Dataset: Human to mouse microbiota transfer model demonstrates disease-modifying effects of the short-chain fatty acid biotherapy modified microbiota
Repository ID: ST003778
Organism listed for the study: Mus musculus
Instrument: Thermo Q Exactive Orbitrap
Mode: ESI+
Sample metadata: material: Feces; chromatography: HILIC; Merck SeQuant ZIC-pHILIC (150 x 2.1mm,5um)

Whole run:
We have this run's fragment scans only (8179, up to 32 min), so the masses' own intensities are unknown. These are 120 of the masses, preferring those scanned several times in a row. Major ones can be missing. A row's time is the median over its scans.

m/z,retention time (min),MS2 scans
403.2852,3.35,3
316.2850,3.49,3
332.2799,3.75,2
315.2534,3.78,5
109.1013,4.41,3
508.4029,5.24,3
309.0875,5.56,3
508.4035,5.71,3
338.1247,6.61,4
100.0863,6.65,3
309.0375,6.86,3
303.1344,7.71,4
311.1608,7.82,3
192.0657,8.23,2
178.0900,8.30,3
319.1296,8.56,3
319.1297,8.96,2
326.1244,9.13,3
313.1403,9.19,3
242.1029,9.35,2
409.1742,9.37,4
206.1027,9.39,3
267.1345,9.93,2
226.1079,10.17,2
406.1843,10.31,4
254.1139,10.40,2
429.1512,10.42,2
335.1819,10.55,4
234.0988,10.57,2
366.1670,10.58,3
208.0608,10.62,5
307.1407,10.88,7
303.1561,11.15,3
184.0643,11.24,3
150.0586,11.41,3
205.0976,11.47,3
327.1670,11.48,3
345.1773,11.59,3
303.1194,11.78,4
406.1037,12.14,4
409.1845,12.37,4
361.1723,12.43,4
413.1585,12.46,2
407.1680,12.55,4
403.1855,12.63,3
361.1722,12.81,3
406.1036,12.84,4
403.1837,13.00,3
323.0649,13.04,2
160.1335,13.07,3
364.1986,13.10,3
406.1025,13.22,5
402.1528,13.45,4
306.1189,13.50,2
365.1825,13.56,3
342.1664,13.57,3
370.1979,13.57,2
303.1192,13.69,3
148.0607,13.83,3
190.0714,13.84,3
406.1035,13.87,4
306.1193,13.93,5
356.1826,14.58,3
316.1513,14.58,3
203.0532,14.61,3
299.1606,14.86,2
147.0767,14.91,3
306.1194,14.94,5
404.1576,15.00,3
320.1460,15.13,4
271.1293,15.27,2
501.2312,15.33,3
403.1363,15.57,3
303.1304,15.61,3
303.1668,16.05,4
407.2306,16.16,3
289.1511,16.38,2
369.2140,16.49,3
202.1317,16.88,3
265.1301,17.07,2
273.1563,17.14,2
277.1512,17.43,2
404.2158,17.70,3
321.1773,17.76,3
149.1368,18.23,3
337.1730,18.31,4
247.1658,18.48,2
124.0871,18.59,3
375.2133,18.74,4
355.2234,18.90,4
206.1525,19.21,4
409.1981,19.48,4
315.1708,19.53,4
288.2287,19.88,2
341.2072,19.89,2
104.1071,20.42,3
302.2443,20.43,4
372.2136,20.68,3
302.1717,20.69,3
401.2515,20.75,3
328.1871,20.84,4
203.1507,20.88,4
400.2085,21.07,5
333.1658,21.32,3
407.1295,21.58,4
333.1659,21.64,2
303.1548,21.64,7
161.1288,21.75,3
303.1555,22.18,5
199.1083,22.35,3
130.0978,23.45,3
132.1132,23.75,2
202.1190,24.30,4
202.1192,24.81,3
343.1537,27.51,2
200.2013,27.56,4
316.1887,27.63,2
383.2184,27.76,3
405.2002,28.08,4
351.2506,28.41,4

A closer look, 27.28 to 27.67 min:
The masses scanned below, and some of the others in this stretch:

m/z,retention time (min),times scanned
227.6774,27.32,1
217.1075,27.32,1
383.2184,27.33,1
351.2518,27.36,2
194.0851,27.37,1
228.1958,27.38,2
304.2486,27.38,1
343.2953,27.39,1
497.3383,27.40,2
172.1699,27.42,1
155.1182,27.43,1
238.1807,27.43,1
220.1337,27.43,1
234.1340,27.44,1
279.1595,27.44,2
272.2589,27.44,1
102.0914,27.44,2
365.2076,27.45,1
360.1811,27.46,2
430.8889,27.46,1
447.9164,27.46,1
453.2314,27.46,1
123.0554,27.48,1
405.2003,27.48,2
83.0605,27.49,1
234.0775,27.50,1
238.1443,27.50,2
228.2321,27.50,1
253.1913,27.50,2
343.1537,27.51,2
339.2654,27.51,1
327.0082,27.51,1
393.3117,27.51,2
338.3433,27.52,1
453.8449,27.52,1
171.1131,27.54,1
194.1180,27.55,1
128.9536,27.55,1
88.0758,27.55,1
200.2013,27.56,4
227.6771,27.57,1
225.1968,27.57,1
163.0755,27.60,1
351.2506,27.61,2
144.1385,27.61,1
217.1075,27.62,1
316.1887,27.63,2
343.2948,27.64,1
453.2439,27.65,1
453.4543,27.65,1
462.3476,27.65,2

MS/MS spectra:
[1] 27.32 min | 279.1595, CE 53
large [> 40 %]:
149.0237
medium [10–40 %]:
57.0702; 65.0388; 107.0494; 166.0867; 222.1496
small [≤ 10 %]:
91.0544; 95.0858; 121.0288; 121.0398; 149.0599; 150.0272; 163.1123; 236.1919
Likely formula C16H22O4 ([M+H]+, ion C16H23O4+). (p = 0.77). Likely class: Benzene and substituted derivatives.
Peaks: 163.1123 C11H15O+ loss of C5H8O3 | 149.0599 C9H9O2+ loss of C7H14O2 | 149.0237 C8H5O3+ loss of C8H18O | 121.0288 C7H5O2+ loss of C9H18O2 | 107.0494 C7H7O+ loss of C9H16O3 | 91.0544 C7H7+ loss of C9H16O4 | 65.0388 C5H5+ | 57.0702 C4H9+
Ranked candidates for C16H22O4 [M+H]+: Dibutyl phthalate, CCCCOC(=O)c1ccccc1C(=O)OCCCC: 0.26 | Octyl hydrogen phthalate, CCCCCCCCOC(=O)c1ccccc1C(=O)O: 0.10 | Butyl isobutyl phthalate, CCCCOC(=O)c1ccccc1C(=O)OCC(C)C: 0.07 | Diisobutyl phthalate, CC(C)COC(=O)c1ccccc1C(=O)OCC(C)C: 0.06 | not listed: 0.51

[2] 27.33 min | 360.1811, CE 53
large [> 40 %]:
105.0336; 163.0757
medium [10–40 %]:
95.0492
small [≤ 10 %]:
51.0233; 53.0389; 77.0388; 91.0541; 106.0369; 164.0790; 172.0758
[M+NH4]+ of C20H22O5; best candidate, uncertain: Di(propylene glycol) dibenzoate, CC(COCC(C)OC(=O)c1ccccc1)OC(=O)c1ccccc1. (p = 0.62). Likely class: Benzene and substituted derivatives.
Peaks: 163.0757 C10H11O2+ loss of C10H15NO3 | 105.0336 C7H5O+ | 95.0492 C6H7O+ | 53.0389 C4H5+
Ranked candidates for C20H22O5 [M+NH4]+: Di(propylene glycol) dibenzoate, CC(COCC(C)OC(=O)c1ccccc1)OC(=O)c1ccccc1: 0.62 | 2-(2-benzoyloxypropoxy)propyl benzoate, CC(COC(=O)c1ccccc1)OCC(C)OC(=O)c1ccccc1: 0.14 | 2-(1-benzoyloxypropan-2-yloxy)propyl benzoate, CC(COC(=O)c1ccccc1)OC(C)COC(=O)c1ccccc1: 0.06 | 3-(3-benzoyloxypropoxy)propyl benzoate, O=C(OCCCOCCCOC(=O)c1ccccc1)c1ccccc1: 0.04 | not listed: 0.14

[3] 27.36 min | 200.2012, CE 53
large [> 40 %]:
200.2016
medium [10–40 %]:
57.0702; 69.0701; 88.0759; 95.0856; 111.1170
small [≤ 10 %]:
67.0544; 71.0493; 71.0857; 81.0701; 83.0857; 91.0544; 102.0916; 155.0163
Likely formula C12H25NO ([M+H]+, ion C12H26NO+). (p = 0.77).
Peaks: 200.2016 precursor | 111.1170 C8H15+ loss of C4H11NO | 102.0916 C5H12NO+ loss of C7H14 | 95.0856 C7H11+ | 88.0759 C4H10NO+ loss of C8H16 | 83.0857 C6H11+ loss of C6H15NO | 81.0701 C6H9+ | 71.0857 C5H11+ loss of C7H15NO | 71.0493 C4H7O+ loss of C8H19N | 69.0701 C5H9+ loss of C7H17NO | 67.0544 C5H7+ | 57.0702 C4H9+ loss of C8H17NO
Ranked candidates for C12H25NO [M+H]+: Dodecanamide, CCCCCCCCCCCC(N)=O: 0.14 | not listed: 0.86

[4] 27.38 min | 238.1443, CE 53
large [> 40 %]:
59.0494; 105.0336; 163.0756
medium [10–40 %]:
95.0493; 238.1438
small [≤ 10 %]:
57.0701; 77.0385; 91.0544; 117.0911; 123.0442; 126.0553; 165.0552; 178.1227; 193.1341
Composition C13H20NO3+; not identified further. (p = 0.98). Likely class: Benzene and substituted derivatives.
Peaks: 238.1438 precursor | 163.0756 C10H11O2+ loss of C3H9NO | 126.0553 C6H8NO2+ loss of C7H12O | 117.0911 C6H13O2+ loss of C7H7NO | 105.0336 C7H5O+ loss of C6H15NO2 | 95.0493 C6H7O+ loss of C7H13NO2 | 59.0494 C3H7O+ loss of C10H13NO2

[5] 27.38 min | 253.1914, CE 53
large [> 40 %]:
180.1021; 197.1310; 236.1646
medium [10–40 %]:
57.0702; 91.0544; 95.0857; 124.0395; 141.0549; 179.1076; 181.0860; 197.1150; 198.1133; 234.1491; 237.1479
Tentative composition C14H25N2O2+. (p = 0.63).
Peaks: 236.1646 C14H22NO2+ loss of NH3 | 180.1021 C10H14NO2+ loss of C4H11N | 179.1076 C11H15O2+ loss of C3H10N2 | 124.0395 C6H6NO2+ loss of C8H19N | 95.0857 C7H11+ loss of C7H14N2O2 | 91.0544 C7H7+ loss of C7H18N2O2 | 57.0702 C4H9+ loss of C10H16N2O2

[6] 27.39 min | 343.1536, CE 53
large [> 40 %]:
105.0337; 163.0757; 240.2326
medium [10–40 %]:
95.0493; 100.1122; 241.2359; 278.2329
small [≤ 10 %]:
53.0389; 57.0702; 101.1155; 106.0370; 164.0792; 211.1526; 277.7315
Elutes with scan 2, and together they fit one molecule, C20H22O5, as [M+NH4]+ there and [M+H]+ here. Going by this scan only: By mass alone: 100.1122 C6H14N+, 95.0493 C6H7O+.

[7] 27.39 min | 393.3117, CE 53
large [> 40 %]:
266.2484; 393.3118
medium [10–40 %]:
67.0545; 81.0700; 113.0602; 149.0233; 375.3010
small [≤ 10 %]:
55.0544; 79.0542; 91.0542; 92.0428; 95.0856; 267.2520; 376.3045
Composition C23H41N2O3+; not identified further. (p = 0.95).
Peaks: 393.3118 precursor | 375.3010 C23H39N2O2+ loss of H2O | 266.2484 C17H32NO+ loss of C6H9NO2 | 149.0233 C8H5O3+ | 113.0602 C6H9O2+ | 95.0856 C7H11+ | 91.0542 C7H7+ | 81.0700 C6H9+ | 79.0542 C6H7+ | 67.0545 C5H7+ | 55.0544 C4H7+

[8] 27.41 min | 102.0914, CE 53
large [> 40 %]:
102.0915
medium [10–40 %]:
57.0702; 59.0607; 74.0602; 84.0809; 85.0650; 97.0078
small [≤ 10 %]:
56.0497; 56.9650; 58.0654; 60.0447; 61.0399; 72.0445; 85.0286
Composition C5H12NO+; not identified further. (p = 1.00).
Peaks: 102.0915 precursor | 85.0650 C5H9O+ loss of NH3 | 84.0809 C5H10N+ loss of H2O | 74.0602 C3H8NO+ loss of C2H4 | 72.0445 C3H6NO+ loss of C2H6 | 60.0447 C2H6NO+ loss of C3H6 | 58.0654 C3H8N+ loss of C2H4O | 57.0702 C4H9+ loss of CH3NO | 56.0497 C3H6N+ loss of C2H6O

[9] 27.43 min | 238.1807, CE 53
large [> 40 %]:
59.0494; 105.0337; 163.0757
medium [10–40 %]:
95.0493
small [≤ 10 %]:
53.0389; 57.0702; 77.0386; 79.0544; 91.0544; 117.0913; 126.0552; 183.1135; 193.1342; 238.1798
Tentative composition C14H24NO2+. (p = 0.63) The spectrum may be mixed.
Peaks: 238.1798 precursor | 126.0552 C6H8NO2+ loss of C8H16 | 117.0913 C6H13O2+ loss of C8H11N | 105.0337 C7H5O+ | 95.0493 C6H7O+ loss of C8H17NO | 59.0494 C3H7O+ loss of C11H17NO | 53.0389 C4H5+ loss of C10H19NO2

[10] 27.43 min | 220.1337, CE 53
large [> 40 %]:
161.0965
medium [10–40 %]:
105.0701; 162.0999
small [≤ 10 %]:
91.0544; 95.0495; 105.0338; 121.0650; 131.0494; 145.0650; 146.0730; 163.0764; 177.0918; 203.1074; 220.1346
Composition C13H18NO2+; not identified further. (p = 0.98).
Peaks: 220.1346 precursor | 203.1074 C13H15O2+ loss of NH3 | 161.0965 C11H13O+ loss of C2H5NO | 145.0650 C10H9O+ loss of C3H9NO | 131.0494 C9H7O+ loss of C4H11NO | 121.0650 C8H9O+ loss of C5H9NO | 105.0701 C8H9+ loss of C5H9NO2 | 105.0338 C7H5O+ loss of C6H13NO | 95.0495 C6H7O+ loss of C7H11NO | 91.0544 C7H7+ loss of C6H11NO2

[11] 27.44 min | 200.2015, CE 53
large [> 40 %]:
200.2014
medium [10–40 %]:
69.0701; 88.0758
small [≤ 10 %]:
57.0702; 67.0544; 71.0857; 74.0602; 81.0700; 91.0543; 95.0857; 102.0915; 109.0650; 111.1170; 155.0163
Likely formula C12H25NO ([M+H]+, ion C12H26NO+). (p = 0.77).
Peaks: 200.2014 precursor | 111.1170 C8H15+ loss of C4H11NO | 102.0915 C5H12NO+ loss of C7H14 | 95.0857 C7H11+ | 88.0758 C4H10NO+ loss of C8H16 | 81.0700 C6H9+ | 74.0602 C3H8NO+ loss of C9H18 | 71.0857 C5H11+ loss of C7H15NO | 69.0701 C5H9+ loss of C7H17NO | 67.0544 C5H7+ | 57.0702 C4H9+ loss of C8H17NO
Ranked candidates for C12H25NO [M+H]+: Dodecanamide, CCCCCCCCCCCC(N)=O: 0.14 | not listed: 0.86

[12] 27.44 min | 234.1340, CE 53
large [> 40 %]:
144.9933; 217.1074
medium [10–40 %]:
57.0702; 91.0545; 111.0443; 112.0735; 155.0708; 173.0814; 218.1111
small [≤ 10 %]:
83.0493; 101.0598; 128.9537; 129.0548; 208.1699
Composition C10H20NO5+; not identified further. (p = 1.00) The spectrum may be mixed.
Peaks: 217.1074 C10H17O5+ loss of NH3 | 173.0814 C8H13O4+ loss of C2H7NO | 155.0708 C8H11O3+ | 129.0548 C6H9O3+ loss of C4H11NO2 | 111.0443 C6H7O2+ | 101.0598 C5H9O2+ loss of C5H11NO3 | 91.0545 C7H7+ | 83.0493 C5H7O+ loss of C5H13NO4 | 57.0702 C4H9+ loss of C6H11NO5

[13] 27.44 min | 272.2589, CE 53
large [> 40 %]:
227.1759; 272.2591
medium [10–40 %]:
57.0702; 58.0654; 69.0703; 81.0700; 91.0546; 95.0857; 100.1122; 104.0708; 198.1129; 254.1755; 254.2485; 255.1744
Composition C16H34NO2+; not identified further. (p = 0.90).
Peaks: 272.2591 precursor | 254.2485 C16H32NO+ loss of H2O | 104.0708 C4H10NO2+ loss of C12H24 | 100.1122 C6H14N+ loss of C10H20O2 | 95.0857 C7H11+ | 91.0546 C7H7+ | 81.0700 C6H9+ | 69.0703 C5H9+ | 58.0654 C3H8N+ | 57.0702 C4H9+

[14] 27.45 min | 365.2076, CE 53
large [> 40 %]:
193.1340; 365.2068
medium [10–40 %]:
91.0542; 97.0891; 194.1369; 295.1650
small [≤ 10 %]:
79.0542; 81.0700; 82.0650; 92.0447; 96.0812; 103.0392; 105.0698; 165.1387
Tentative formulas, best first: C19H29N2O5+, score 0.66. If right, neutral C19H28N2O5, [M+H]+. Assuming C19H29N2O5+: assigned ions: 295.1650 C15H23N2O4+, 193.1340 C11H17N2O+, 165.1387 C10H17N2+, 105.0698 C8H9+, 103.0392 C4H7O3+, 96.0812 C6H10N+, 91.0542 C7H7+, 82.0650 C5H8N+, 81.0700 C6H9+, 79.0542 C6H7+.

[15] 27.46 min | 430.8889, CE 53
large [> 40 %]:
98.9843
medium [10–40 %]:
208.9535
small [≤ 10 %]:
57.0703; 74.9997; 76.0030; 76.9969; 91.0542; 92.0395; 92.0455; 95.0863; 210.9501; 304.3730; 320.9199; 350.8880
Reads as inorganic or metal-containing ion. (p = 0.80)

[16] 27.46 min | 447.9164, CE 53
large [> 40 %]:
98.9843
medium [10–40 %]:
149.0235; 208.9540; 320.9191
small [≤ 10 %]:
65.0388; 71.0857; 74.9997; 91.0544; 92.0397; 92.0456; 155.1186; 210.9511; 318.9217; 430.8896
Reads as inorganic or metal-containing ion. (p = 0.80)

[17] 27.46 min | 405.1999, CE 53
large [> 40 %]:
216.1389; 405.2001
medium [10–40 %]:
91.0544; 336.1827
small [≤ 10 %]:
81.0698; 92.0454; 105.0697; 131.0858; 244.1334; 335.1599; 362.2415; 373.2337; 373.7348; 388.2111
Likely formula C19H30N2O6 ([M+Na]+, ion C19H30N2NaO6+). Another ion of the same compound would help confirm this. (p = 0.79).
Peaks: 405.2001 precursor | 335.1599 C17H23N2O5+ | 244.1334 C15H18NO2+ | 216.1389 C14H18NO+ loss of C5H12NNaO5 | 131.0858 C10H11+ | 105.0697 C8H9+ | 91.0544 C7H7+ | 81.0698 C6H9+

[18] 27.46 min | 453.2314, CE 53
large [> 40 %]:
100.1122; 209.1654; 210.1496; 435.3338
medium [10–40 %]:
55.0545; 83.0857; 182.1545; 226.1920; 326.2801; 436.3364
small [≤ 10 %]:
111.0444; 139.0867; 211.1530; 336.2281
By mass alone: 139.0867 C7H11N2O+, 111.0444 C6H7O2+, 100.1122 C6H14N+, 83.0857 C6H11+, 55.0545 C4H7+. The spectrum may be mixed.

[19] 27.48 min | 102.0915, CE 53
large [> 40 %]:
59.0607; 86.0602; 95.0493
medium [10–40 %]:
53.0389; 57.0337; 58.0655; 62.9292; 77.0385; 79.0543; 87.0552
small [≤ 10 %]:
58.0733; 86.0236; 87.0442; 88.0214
Composition C5H12NO+; not identified further. Some main peaks are unassigned, so the spectrum may be mixed.

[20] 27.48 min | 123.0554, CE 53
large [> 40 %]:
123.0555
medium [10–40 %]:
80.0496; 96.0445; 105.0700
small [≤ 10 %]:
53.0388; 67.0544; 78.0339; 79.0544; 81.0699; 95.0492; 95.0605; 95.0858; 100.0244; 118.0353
Likely Nicotinamide, NC(=O)c1cccnc1 or a close isomer (C6H6N2O, [M+H]+). (p = 0.80). Likely class: Pyridines and derivatives.
Peaks: 123.0555 precursor | 96.0445 C5H6NO+ loss of HCN | 95.0605 C5H7N2+ loss of CO | 80.0496 C5H6N+ loss of HNCO | 78.0339 C5H4N+ loss of CH3NO | 67.0544 C5H7+ loss of CN2O | 53.0388 C4H5+ loss of C2H2N2O
Ranked candidates for C6H6N2O [M+H]+: Nicotinamide, NC(=O)c1cccnc1: 0.46 | not listed: 0.54

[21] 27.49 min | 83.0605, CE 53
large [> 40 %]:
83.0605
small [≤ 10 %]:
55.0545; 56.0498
Likely formula C4H6N2 ([M+H]+, ion C4H7N2+). (p = 0.97). Likely class: Azoles.
Peaks: 83.0605 precursor | 56.0498 C3H6N+ loss of HCN
Ranked candidates for C4H6N2 [M+H]+: Fomepizole, Cc1cn[nH]c1: 0.33 | 4-methylimidazole, Cc1cnc[nH]1: 0.06 | N-methylpyrazole, Cn1cccn1: 0.03 | not listed: 0.58

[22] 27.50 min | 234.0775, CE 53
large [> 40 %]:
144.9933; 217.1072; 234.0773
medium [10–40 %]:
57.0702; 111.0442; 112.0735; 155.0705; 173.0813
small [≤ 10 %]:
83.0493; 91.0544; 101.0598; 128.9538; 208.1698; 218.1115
[M+Na]+ of C7H17NO4S; best candidate, uncertain: C[N+](C)(CCO)CCCS(=O)(=O)[O-]. (p = 0.52). Likely class: Organic sulfonic acids and derivatives.
Peaks: 234.0773 precursor | 144.9933 C3H6NaO3S+ loss of C4H11NO | 112.0735 C4H11NNaO+ loss of C3H6O3S | 111.0442 C6H7O2+ | 101.0598 C5H9O2+ | 91.0544 C7H7+ | 83.0493 C5H7O+ | 57.0702 C4H9+ loss of C3H8NNaO4S
Ranked candidates for C7H17NO4S [M+Na]+: C[N+](C)(CCO)CCCS(=O)(=O)[O-]: 0.52 | not listed: 0.48

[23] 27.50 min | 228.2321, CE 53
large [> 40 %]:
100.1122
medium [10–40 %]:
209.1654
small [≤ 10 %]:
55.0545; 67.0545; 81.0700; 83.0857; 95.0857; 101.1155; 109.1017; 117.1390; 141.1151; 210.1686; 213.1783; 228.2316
Composition C14H30NO+; not identified further. (p = 0.99).
Peaks: 228.2316 precursor | 100.1122 C6H14N+ loss of C8H16O | 83.0857 C6H11+ loss of C8H19NO

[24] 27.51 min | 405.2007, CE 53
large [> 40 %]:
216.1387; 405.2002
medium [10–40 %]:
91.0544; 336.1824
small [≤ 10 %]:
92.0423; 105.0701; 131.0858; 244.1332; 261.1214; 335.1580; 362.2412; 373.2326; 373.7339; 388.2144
Likely formula C19H30N2O6 ([M+Na]+, ion C19H30N2NaO6+). Another ion of the same compound would help confirm this. (p = 0.79).
Peaks: 405.2002 precursor | 335.1580 C15H24N2NaO5+ loss of C4H6O | 261.1214 C12H18N2NaO3+ loss of C7H12O3 | 244.1332 C15H18NO2+ | 216.1387 C14H18NO+ loss of C5H12NNaO5 | 131.0858 C10H11+ | 105.0701 C8H9+ | 91.0544 C7H7+

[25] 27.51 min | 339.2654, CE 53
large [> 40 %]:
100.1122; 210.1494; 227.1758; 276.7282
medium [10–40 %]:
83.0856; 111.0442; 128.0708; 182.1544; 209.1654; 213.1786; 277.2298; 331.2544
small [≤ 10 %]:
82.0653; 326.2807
By mass alone: 128.0708 C6H10NO2+, 111.0442 C6H7O2+, 100.1122 C6H14N+, 83.0856 C6H11+, 82.0653 C5H8N+.

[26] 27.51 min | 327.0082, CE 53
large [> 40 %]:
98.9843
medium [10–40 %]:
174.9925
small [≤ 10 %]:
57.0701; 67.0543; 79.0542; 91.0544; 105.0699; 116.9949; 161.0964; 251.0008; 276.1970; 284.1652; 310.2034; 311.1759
Tentative composition C9H19Cl3O4P+. (p = 0.80).
Peaks: 91.0544 C7H7+
Ranked candidates for C9H18Cl3O4P [M+H]+: Tris(2-chloropropyl) phosphate, CC(Cl)COP(=O)(OCC(C)Cl)OCC(C)Cl: 0.37 | Tris(1-chloro-2-propyl)phosphate, CC(CCl)OP(=O)(OC(C)CCl)OC(C)CCl: 0.17 | bis(1-chloropropan-2-yl) 2-chloropropyl phosphate, CC(Cl)COP(=O)(OC(C)CCl)OC(C)CCl: 0.06 | 1-chloropropan-2-yl bis(2-chloropropyl) phosphate, CC(Cl)COP(=O)(OCC(C)Cl)OC(C)CCl: 0.04 | Tris(3-chloropropyl) phosphate, O=P(OCCCCl)(OCCCCl)OCCCCl: 0.04 | not listed: 0.32

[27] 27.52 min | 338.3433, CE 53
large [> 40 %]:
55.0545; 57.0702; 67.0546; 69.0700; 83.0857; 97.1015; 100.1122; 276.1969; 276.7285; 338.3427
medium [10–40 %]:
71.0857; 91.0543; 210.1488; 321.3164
Tentative composition C22H44NO+. (p = 0.57).
Peaks: 338.3427 precursor | 321.3164 C22H41O+ loss of NH3 | 100.1122 C6H14N+ | 97.1015 C7H13+ | 91.0543 C7H7+ | 83.0857 C6H11+ | 71.0857 C5H11+ | 69.0700 C5H9+ | 67.0546 C5H7+ | 57.0702 C4H9+ | 55.0545 C4H7+

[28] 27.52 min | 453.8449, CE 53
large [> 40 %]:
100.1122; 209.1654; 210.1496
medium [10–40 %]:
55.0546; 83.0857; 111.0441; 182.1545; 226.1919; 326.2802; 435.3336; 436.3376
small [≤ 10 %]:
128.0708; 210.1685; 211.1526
By mass alone: 128.0708 C6H10NO2+, 111.0441 C6H7O2+, 100.1122 C6H14N+, 83.0857 C6H11+, 55.0546 C4H7+. The spectrum may be mixed.

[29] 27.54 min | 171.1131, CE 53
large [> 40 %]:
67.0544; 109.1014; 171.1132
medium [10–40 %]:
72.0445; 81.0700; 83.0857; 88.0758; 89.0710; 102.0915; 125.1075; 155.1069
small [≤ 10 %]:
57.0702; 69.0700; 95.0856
Composition C8H15N2O2+; not identified further. (p = 0.96).
Peaks: 171.1132 precursor | 125.1075 C7H13N2+ loss of CH2O2 | 102.0915 C5H12NO+ loss of C3H3NO | 95.0856 C7H11+ loss of CH4N2O2 | 89.0710 C3H9N2O+ loss of C5H6O | 88.0758 C4H10NO+ loss of C4H5NO | 83.0857 C6H11+ loss of C2H4N2O2 | 81.0700 C6H9+ loss of C2H6N2O2 | 72.0445 C3H6NO+ loss of C5H9NO | 69.0700 C5H9+ loss of C3H6N2O2 | 67.0544 C5H7+ loss of C3H8N2O2 | 57.0702 C4H9+ loss of C4H6N2O2

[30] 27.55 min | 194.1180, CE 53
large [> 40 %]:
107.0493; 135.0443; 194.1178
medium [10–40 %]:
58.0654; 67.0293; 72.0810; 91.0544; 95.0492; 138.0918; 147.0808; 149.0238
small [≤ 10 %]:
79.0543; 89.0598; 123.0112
Likely formula C11H15NO2 ([M+H]+, ion C11H16NO2+). (p = 0.85).
Peaks: 194.1178 precursor | 147.0808 C10H11O+ loss of CH5NO | 138.0918 C8H12NO+ loss of C3H4O | 135.0443 C8H7O2+ loss of C3H9N | 107.0493 C7H7O+ loss of C4H9NO | 95.0492 C6H7O+ loss of C5H9NO | 91.0544 C7H7+ loss of C4H9NO2 | 79.0543 C6H7+ loss of C5H9NO2 | 72.0810 C4H10N+ loss of C7H6O2 | 58.0654 C3H8N+ loss of C8H8O2
Ranked candidates for C11H15NO2 [M+H]+: 3,4-Methylenedioxy-N-methylamphetamine (MDMA), CNC(C)Cc1ccc2c(c1)OCO2: 0.17 | 1,3-Benzodioxolylbutanamine, CCC(N)Cc1ccc2c(c1)OCO2: 0.12 | not listed: 0.71

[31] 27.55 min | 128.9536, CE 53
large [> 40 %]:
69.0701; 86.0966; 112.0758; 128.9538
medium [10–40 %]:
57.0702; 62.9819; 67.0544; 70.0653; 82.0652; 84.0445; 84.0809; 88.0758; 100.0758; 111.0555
No confident match or formula. The spectrum may be mixed.

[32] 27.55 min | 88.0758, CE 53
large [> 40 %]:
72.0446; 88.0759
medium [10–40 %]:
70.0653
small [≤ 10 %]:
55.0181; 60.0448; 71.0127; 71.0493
Tentative composition C4H10NO+. This spectrum alone may not be enough to confirm it. (p = 0.76).
Peaks: 88.0759 precursor | 72.0446 C3H6NO+ loss of CH4 | 70.0653 C4H8N+ loss of H2O | 60.0448 C2H6NO+ loss of C2H4

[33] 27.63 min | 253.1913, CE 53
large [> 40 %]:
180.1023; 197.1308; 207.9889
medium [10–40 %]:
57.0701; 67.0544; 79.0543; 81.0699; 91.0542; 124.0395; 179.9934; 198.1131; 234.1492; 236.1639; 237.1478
Tentative composition C14H25N2O2+. Some main peaks are unassigned, so the spectrum may be mixed. The spectrum may be mixed.

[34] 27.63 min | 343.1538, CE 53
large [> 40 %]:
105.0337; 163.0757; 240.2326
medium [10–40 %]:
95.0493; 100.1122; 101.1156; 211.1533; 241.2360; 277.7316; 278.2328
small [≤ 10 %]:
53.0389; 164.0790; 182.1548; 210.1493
This mass peaks at the same time as that of scan 2, and together they fit one molecule, C20H22O5, as [M+NH4]+ there and [M+H]+ here. Without that clue: By mass alone: 100.1122 C6H14N+, 95.0493 C6H7O+, 53.0389 C4H5+.

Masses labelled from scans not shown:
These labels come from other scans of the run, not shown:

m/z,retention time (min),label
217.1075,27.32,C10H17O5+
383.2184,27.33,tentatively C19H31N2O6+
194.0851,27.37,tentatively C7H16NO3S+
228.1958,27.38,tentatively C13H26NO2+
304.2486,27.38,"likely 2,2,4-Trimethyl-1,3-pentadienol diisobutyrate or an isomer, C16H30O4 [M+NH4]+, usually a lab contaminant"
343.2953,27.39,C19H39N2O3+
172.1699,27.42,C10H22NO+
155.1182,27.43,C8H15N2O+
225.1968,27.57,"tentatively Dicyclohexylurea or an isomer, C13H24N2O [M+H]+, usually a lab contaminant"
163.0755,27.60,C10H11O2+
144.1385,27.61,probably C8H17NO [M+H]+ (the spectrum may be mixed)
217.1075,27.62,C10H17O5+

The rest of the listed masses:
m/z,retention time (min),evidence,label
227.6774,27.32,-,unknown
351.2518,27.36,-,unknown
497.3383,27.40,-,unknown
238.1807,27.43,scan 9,tentatively C14H24NO2+ (the spectrum may be mixed)
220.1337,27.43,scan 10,C13H18NO2+
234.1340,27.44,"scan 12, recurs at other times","C10H20NO5+ (the spectrum may be mixed) (perhaps background, or a peak's tail)"
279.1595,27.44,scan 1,probably C16H22O4 [M+H]+
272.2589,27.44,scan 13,C16H34NO2+
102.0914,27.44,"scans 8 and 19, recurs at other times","C5H12NO+ (perhaps background, or a peak's tail)"
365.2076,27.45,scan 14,unknown
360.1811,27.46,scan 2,"tentatively Di(propylene glycol) dibenzoate, C20H22O5 [M+NH4]+, usually a lab contaminant"
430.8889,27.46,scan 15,probably an inorganic or metal-containing ion
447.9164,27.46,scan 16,probably an inorganic or metal-containing ion
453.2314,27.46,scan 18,unknown
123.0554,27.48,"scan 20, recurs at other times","likely Nicotinamide or an isomer, C6H6N2O [M+H]+ (perhaps background, or a peak's tail)"
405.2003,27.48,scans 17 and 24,probably C19H30N2O6 [M+Na]+
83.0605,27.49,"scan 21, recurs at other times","probably C4H6N2 [M+H]+ (perhaps background, or a peak's tail)"
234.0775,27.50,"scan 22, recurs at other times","tentatively C[N+](C)(CCO)CCCS(=O)(=O)[O-], C7H17NO4S [M+Na]+, usually a lab contaminant (perhaps background, or a peak's tail)"
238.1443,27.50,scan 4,C13H20NO3+
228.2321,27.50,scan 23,C14H30NO+
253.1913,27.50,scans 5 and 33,tentatively C14H25N2O2+
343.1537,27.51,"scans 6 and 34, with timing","probably [M+H]+ of the molecule that gives 360.1811 (tentatively Di(propylene glycol) dibenzoate), usually a lab contaminant"
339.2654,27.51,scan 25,unknown
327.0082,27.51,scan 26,tentatively C9H19Cl3O4P+
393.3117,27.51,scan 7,C23H41N2O3+
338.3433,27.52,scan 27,tentatively C22H44NO+
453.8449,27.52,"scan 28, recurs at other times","unknown (perhaps background, or a peak's tail)"
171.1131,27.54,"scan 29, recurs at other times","C8H15N2O2+ (perhaps background, or a peak's tail)"
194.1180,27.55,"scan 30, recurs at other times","probably C11H15NO2 [M+H]+ (perhaps background, or a peak's tail)"
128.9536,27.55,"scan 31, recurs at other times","unknown (perhaps background, or a peak's tail)"
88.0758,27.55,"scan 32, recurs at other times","tentatively C4H10NO+ (perhaps background, or a peak's tail)"
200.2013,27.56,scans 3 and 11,probably C12H25NO [M+H]+
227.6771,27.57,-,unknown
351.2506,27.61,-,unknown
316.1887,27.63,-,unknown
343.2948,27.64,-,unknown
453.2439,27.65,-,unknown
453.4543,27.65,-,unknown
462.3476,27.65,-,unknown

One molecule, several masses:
- At 27.46 min, 2 masses probably come from one molecule, tentatively Di(propylene glycol) dibenzoate (C20H22O5), usually a lab contaminant: 360.1811 [M+NH4]+ and 343.1537 [M+H]+.